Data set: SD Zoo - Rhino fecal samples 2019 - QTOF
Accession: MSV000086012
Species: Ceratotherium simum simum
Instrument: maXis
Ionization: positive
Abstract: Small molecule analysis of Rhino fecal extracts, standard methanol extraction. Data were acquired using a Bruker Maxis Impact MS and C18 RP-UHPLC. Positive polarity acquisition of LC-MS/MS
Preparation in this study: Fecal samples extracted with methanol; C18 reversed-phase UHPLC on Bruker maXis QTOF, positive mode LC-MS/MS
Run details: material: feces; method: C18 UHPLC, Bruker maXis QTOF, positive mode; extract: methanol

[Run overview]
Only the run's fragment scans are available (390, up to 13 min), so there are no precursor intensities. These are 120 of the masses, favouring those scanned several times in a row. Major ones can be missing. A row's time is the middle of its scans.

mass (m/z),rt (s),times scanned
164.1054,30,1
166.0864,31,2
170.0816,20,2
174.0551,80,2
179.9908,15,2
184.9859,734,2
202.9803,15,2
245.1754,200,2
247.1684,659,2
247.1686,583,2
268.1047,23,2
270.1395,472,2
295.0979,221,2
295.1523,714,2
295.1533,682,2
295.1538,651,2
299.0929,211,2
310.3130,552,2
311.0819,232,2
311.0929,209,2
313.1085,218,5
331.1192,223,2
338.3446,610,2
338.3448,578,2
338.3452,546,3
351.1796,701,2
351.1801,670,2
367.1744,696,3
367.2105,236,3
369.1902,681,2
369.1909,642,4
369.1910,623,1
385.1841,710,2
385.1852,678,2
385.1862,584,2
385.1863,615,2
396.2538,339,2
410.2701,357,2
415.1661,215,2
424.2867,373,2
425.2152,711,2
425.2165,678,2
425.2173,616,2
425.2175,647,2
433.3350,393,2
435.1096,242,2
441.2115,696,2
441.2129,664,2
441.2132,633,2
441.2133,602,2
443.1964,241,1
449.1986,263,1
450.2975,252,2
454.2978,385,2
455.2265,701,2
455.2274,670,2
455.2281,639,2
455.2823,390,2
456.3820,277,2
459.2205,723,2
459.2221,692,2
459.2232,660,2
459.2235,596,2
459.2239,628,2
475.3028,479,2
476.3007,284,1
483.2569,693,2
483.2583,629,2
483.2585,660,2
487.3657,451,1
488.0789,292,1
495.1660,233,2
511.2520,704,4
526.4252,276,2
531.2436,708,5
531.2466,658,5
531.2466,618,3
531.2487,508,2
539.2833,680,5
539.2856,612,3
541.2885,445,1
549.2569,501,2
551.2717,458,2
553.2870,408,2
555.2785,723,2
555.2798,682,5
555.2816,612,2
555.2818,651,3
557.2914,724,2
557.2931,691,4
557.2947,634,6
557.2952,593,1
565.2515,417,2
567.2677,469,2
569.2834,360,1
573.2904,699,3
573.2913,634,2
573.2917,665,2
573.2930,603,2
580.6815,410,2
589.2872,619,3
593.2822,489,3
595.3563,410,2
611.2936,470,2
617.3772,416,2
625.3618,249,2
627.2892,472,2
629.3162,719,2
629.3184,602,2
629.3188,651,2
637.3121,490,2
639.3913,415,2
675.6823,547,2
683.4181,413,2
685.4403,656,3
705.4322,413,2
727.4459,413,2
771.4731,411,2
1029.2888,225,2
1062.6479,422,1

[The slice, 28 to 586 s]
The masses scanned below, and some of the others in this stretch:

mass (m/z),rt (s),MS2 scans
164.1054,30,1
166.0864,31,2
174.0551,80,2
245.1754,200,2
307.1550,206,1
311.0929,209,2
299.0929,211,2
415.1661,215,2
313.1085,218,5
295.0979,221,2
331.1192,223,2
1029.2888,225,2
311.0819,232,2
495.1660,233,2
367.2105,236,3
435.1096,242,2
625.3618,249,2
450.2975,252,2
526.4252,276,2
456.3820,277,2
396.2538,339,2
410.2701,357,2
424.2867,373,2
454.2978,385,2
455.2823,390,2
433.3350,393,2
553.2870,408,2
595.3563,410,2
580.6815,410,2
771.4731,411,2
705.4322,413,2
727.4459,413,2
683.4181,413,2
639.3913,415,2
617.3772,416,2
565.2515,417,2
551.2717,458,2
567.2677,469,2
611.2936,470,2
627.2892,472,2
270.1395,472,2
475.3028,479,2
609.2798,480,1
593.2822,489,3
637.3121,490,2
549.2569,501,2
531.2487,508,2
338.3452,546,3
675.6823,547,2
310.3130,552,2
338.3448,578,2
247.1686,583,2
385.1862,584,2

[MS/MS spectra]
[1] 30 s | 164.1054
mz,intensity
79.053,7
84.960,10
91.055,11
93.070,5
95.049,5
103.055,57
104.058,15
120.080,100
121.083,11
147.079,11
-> Precursor loses NH3 to 147.079.

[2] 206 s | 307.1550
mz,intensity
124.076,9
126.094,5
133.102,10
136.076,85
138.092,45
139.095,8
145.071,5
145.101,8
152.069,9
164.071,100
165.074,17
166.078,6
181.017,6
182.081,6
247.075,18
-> Fragments with one fitting formula: 145.101 C11H13+, 136.076 C8H10NO+, 133.102 C10H13+, 124.076 C7H10NO+.

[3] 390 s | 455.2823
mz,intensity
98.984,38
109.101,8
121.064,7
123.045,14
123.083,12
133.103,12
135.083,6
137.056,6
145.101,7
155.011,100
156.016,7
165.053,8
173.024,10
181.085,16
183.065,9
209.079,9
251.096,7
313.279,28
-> Fragments with one fitting formula: 145.101 C11H13+.

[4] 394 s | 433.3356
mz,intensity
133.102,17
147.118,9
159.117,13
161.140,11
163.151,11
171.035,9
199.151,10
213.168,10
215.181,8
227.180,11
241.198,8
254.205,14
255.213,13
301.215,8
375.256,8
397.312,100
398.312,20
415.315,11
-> Ranked ion formulas (unconfirmed): C24H49O4S+ 0.18. Fragments with one fitting formula: 161.140 C6H17N4O+, 159.117 C12H15+, 147.118 C11H15+, 133.102 C10H13+.

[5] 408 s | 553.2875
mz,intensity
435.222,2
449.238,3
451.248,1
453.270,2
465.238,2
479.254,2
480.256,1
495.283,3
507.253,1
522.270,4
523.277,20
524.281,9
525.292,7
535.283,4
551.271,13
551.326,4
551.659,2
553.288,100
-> Precursor loses CO to 525.292, CH2O to 523.277.

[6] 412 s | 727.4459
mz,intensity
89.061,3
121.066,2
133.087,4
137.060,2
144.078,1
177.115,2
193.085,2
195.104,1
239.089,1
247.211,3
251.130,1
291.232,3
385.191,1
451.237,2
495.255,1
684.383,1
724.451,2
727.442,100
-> Not annotated.

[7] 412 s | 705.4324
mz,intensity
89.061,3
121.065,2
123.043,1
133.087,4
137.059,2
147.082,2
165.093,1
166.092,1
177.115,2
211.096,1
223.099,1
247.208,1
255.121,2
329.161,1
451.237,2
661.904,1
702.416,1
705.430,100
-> Tentative composition C32H65O16+. This scan alone may not settle the call.

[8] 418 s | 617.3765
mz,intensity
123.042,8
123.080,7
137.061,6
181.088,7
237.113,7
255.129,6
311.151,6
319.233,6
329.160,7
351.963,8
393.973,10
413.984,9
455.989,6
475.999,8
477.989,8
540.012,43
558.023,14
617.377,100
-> No confident match or formula.

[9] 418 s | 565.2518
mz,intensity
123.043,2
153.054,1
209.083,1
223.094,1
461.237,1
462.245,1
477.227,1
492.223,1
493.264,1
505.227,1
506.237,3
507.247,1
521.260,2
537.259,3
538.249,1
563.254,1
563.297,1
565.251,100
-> Precursor loses CO to 537.259, CO2 to 521.260.

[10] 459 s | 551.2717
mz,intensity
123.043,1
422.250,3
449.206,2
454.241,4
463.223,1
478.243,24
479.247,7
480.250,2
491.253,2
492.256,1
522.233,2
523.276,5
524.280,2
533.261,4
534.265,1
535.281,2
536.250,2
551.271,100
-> Ranked ion formulas (unconfirmed): C26H39N4O9+ 0.45. Precursor loses H2O to 533.261, CO to 523.276.

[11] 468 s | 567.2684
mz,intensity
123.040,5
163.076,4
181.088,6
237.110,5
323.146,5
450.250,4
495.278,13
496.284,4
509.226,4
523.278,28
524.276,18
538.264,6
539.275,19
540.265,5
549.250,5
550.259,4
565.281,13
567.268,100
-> Precursor loses CO to 539.275, CO2 to 523.278.

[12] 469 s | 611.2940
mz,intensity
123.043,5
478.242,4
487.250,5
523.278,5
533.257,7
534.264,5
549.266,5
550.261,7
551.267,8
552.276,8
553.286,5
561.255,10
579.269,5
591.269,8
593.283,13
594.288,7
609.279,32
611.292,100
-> Ranked ion formulas (unconfirmed): C27H47O15+ 0.67. If right, neutral C27H46O15, [M+H]+. Assuming C27H47O15+: assigned product ions: 593.283 C27H45O14+, 579.269 C26H43O14+, 561.255 C26H41O13+, 553.286 C25H45O13+, 551.267 C25H43O13+, 533.257 C25H41O12+, 523.278 C24H43O12+, 487.250 C24H39O10+. Precursor loses H2O to 593.283, CH4O to 579.269.

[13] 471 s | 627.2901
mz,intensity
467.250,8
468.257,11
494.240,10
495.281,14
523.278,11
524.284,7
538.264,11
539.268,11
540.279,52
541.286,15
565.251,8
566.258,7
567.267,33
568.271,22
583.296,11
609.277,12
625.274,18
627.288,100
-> Ranked ion formulas (unconfirmed): C34H41F2N2O7+ 0.86; C28H43N4O12+ 0.10. If right, neutral C34H40F2N2O7, [M+H]+. Assuming C34H41F2N2O7+: assigned ions: 609.277 C34H39F2N2O6+, 583.296 C33H41F2N2O5+, 568.271 C32H39FNO7+, 567.267 C32H37F2N2O5+, 565.251 C32H35F2N2O5+. Precursor loses H2O to 609.277, C2H4O2 to 567.267.

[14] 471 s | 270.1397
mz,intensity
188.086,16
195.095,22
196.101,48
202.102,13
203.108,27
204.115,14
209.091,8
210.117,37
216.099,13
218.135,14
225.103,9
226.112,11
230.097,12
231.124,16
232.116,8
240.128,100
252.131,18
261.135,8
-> Precursor loses H2O to 252.131, CH2O to 240.128.

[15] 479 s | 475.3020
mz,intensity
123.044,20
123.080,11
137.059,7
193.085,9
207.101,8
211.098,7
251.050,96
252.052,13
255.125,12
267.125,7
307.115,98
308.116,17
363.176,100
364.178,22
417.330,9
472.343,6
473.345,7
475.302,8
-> Likely formula C28H43O4P ([M+H]+, ion C28H44O4P+). Some main peaks are unassigned, so the spectrum may be mixed.

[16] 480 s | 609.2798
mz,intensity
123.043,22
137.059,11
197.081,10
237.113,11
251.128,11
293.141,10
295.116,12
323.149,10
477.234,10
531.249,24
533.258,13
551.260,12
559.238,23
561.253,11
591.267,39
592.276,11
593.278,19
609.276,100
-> Ranked ion formulas (unconfirmed): C31H42N2NaO9+ 0.66. If right, neutral C31H42N2O9, [M+Na]+. Assuming C31H42N2NaO9+: peaks explained: 591.267 C31H40N2NaO8+, 561.253 C30H38N2NaO7+, 551.260 C30H40NaO8+, 251.128 C14H19O4+. Precursor loses H2O to 591.267.

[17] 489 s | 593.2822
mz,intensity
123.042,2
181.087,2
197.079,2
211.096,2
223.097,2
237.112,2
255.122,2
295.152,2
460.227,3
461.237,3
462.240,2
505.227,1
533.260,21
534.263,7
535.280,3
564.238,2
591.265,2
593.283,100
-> Precursor loses C2H4O2 to 533.260, C5H8O4 to 461.237.

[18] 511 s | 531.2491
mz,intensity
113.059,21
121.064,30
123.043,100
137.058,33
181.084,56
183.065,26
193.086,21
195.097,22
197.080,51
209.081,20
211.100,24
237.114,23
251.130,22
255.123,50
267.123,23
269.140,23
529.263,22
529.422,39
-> No confident match or formula.

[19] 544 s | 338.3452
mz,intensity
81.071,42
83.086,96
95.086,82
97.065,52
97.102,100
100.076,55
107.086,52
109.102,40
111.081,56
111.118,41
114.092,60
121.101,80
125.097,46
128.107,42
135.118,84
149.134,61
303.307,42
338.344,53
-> Likely formula C22H43NO ([M+H]+, ion C22H44NO+). (p = 0.96). Class: Fatty Acyls.
Fragment ions:
338.344 C22H44NO+ precursor
303.307 C22H39+ (H2O + NH3 lost)
135.118 C10H15+
128.107 C7H14NO+
125.097 C8H13O+
121.101 C9H13+
114.092 C6H12NO+
111.118 C8H15+
111.081 C7H11O+
109.102 C8H13+
107.086 C8H11+
100.076 C5H10NO+
97.102 C7H13+
97.065 C6H9O+
95.086 C7H11+
83.086 C6H11+
81.071 C6H9+

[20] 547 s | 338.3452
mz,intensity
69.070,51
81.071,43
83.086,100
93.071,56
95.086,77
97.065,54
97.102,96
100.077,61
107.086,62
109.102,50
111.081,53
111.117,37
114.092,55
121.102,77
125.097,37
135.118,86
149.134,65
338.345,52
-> Fragments with one fitting formula: 135.118 C10H15+, 125.097 C8H13O+, 121.102 C9H13+, 114.092 C6H12NO+, 111.117 C8H15+, 111.081 C7H11O+, 109.102 C8H13+, 107.086 C8H11+, 100.077 C5H10NO+, 97.102 C7H13+, 97.065 C6H9O+, 95.086 C7H11+, 93.071 C7H9+, 83.086 C6H11+, 81.071 C6H9+, 69.070 C5H9+.

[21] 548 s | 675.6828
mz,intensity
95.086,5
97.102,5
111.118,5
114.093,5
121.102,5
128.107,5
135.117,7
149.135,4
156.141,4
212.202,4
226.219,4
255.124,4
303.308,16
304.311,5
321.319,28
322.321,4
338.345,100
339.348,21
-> Comes out with scan 19, and the two masses fit one molecule, C22H43NO, as [M+H]+ there and [2M+H]+ here. From this scan alone: The ion at 338.345 would be the monomer if this is a proton-bound dimer. Fragments with one fitting formula: 135.117 C10H15+, 97.102 C7H13+.

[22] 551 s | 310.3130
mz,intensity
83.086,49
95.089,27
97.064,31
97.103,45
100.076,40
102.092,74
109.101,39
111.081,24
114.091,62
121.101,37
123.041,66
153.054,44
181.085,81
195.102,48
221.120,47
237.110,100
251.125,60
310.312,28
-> Tentative composition C20H40NO+. This scan alone may not settle the call. Some main peaks are unassigned, so the spectrum may be mixed.

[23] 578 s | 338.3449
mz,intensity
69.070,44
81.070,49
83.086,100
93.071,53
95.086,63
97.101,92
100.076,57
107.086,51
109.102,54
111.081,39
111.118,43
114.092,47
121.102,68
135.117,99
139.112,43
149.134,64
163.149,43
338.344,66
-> A weak lead: FA 22:1 amide, C22H43NO, [M+H]+. (p = 0.97).
Fragment ions:
338.344 C22H44NO+ precursor
163.149 C12H19+
149.134 C11H17+
139.112 C9H15O+ (C13H29N lost)
135.117 C10H15+
121.102 C9H13+
114.092 C6H12NO+
111.118 C8H15+
111.081 C7H11O+
109.102 C8H13+
107.086 C8H11+
100.076 C5H10NO+
97.101 C7H13+
95.086 C7H11+
93.071 C7H9+
83.086 C6H11+
81.070 C6H9+
69.070 C5H9+

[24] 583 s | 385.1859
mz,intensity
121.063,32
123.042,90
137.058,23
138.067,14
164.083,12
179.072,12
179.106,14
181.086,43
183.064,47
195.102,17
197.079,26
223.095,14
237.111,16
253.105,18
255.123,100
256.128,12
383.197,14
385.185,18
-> Tentative composition C17H30NaO8+. (p = 0.60).
Fragment ions:
385.185 C17H30NaO8+ precursor
253.105 C11H18NaO5+ (C6H12O3 lost)
223.095 C10H16NaO4+ (C7H14O4 lost)
181.086 C10H13O3+

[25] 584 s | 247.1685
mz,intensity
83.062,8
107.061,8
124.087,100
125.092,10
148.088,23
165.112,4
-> Tentative composition C12H19N6+. (p = 0.74).
Fragment ions:
148.088 C8H10N3+ (C4H9N3 lost)
124.087 C6H10N3+ (C6H9N3 lost)
107.061 C6H7N2+ (C6H12N4 lost)

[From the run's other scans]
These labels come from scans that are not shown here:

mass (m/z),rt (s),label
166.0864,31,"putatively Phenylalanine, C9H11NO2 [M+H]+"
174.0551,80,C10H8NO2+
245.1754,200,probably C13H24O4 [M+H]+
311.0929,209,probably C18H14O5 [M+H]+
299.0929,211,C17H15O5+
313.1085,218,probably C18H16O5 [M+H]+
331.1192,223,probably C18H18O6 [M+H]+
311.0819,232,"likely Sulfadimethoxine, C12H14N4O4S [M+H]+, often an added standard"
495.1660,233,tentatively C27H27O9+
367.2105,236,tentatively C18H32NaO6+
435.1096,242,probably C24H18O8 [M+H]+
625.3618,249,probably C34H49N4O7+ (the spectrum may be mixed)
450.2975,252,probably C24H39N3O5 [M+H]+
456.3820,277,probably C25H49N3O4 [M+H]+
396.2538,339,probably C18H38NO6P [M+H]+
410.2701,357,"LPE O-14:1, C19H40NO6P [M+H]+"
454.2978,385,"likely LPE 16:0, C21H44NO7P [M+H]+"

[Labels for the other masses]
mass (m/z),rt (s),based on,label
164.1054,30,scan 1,unknown
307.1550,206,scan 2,unknown
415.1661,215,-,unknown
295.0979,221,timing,probably [M+H-2H2O]+ of the molecule that gives 331.1192 (C18H18O6)
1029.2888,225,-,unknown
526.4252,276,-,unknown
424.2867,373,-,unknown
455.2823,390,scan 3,unknown
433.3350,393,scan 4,unknown
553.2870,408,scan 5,unknown
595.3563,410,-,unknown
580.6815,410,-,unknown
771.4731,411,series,"likely an ethoxylated polymer, one of a series with steps of C2H4O"
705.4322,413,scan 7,"tentatively C32H65O16+, in a PEG-type series, so probably a contaminant"
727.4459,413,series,"likely an ethoxylated polymer, one of a series with steps of C2H4O"
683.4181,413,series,"likely an ethoxylated polymer, one of a series with steps of C2H4O"
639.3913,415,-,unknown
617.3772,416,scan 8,unknown
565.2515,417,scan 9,unknown
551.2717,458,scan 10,unknown
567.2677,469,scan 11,unknown
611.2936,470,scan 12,unknown
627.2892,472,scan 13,unknown
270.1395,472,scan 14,unknown
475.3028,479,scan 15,probably C28H43O4P [M+H]+ (the spectrum may be mixed)
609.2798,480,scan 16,unknown
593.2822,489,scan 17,unknown
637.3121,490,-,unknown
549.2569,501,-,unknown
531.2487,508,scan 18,unknown
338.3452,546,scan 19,probably C22H43NO [M+H]+
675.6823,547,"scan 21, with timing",probably [2M+H]+ of the molecule that gives 338.3452 (C22H43NO)
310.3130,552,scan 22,tentatively C20H40NO+ (the spectrum may be mixed)
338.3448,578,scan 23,"tentatively FA 22:1 amide, C22H43NO [M+H]+, usually a lab contaminant"
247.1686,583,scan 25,tentatively C12H19N6+
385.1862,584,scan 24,tentatively C17H30NaO8+

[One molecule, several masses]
- At 223 s, 2 masses probably come from one molecule, C18H18O6: 331.1192 [M+H]+ and 295.0979 [M+H-2H2O]+.
- At 546 s, 2 masses probably come from one molecule, C22H43NO: 338.3452 [M+H]+ and 675.6823 [2M+H]+.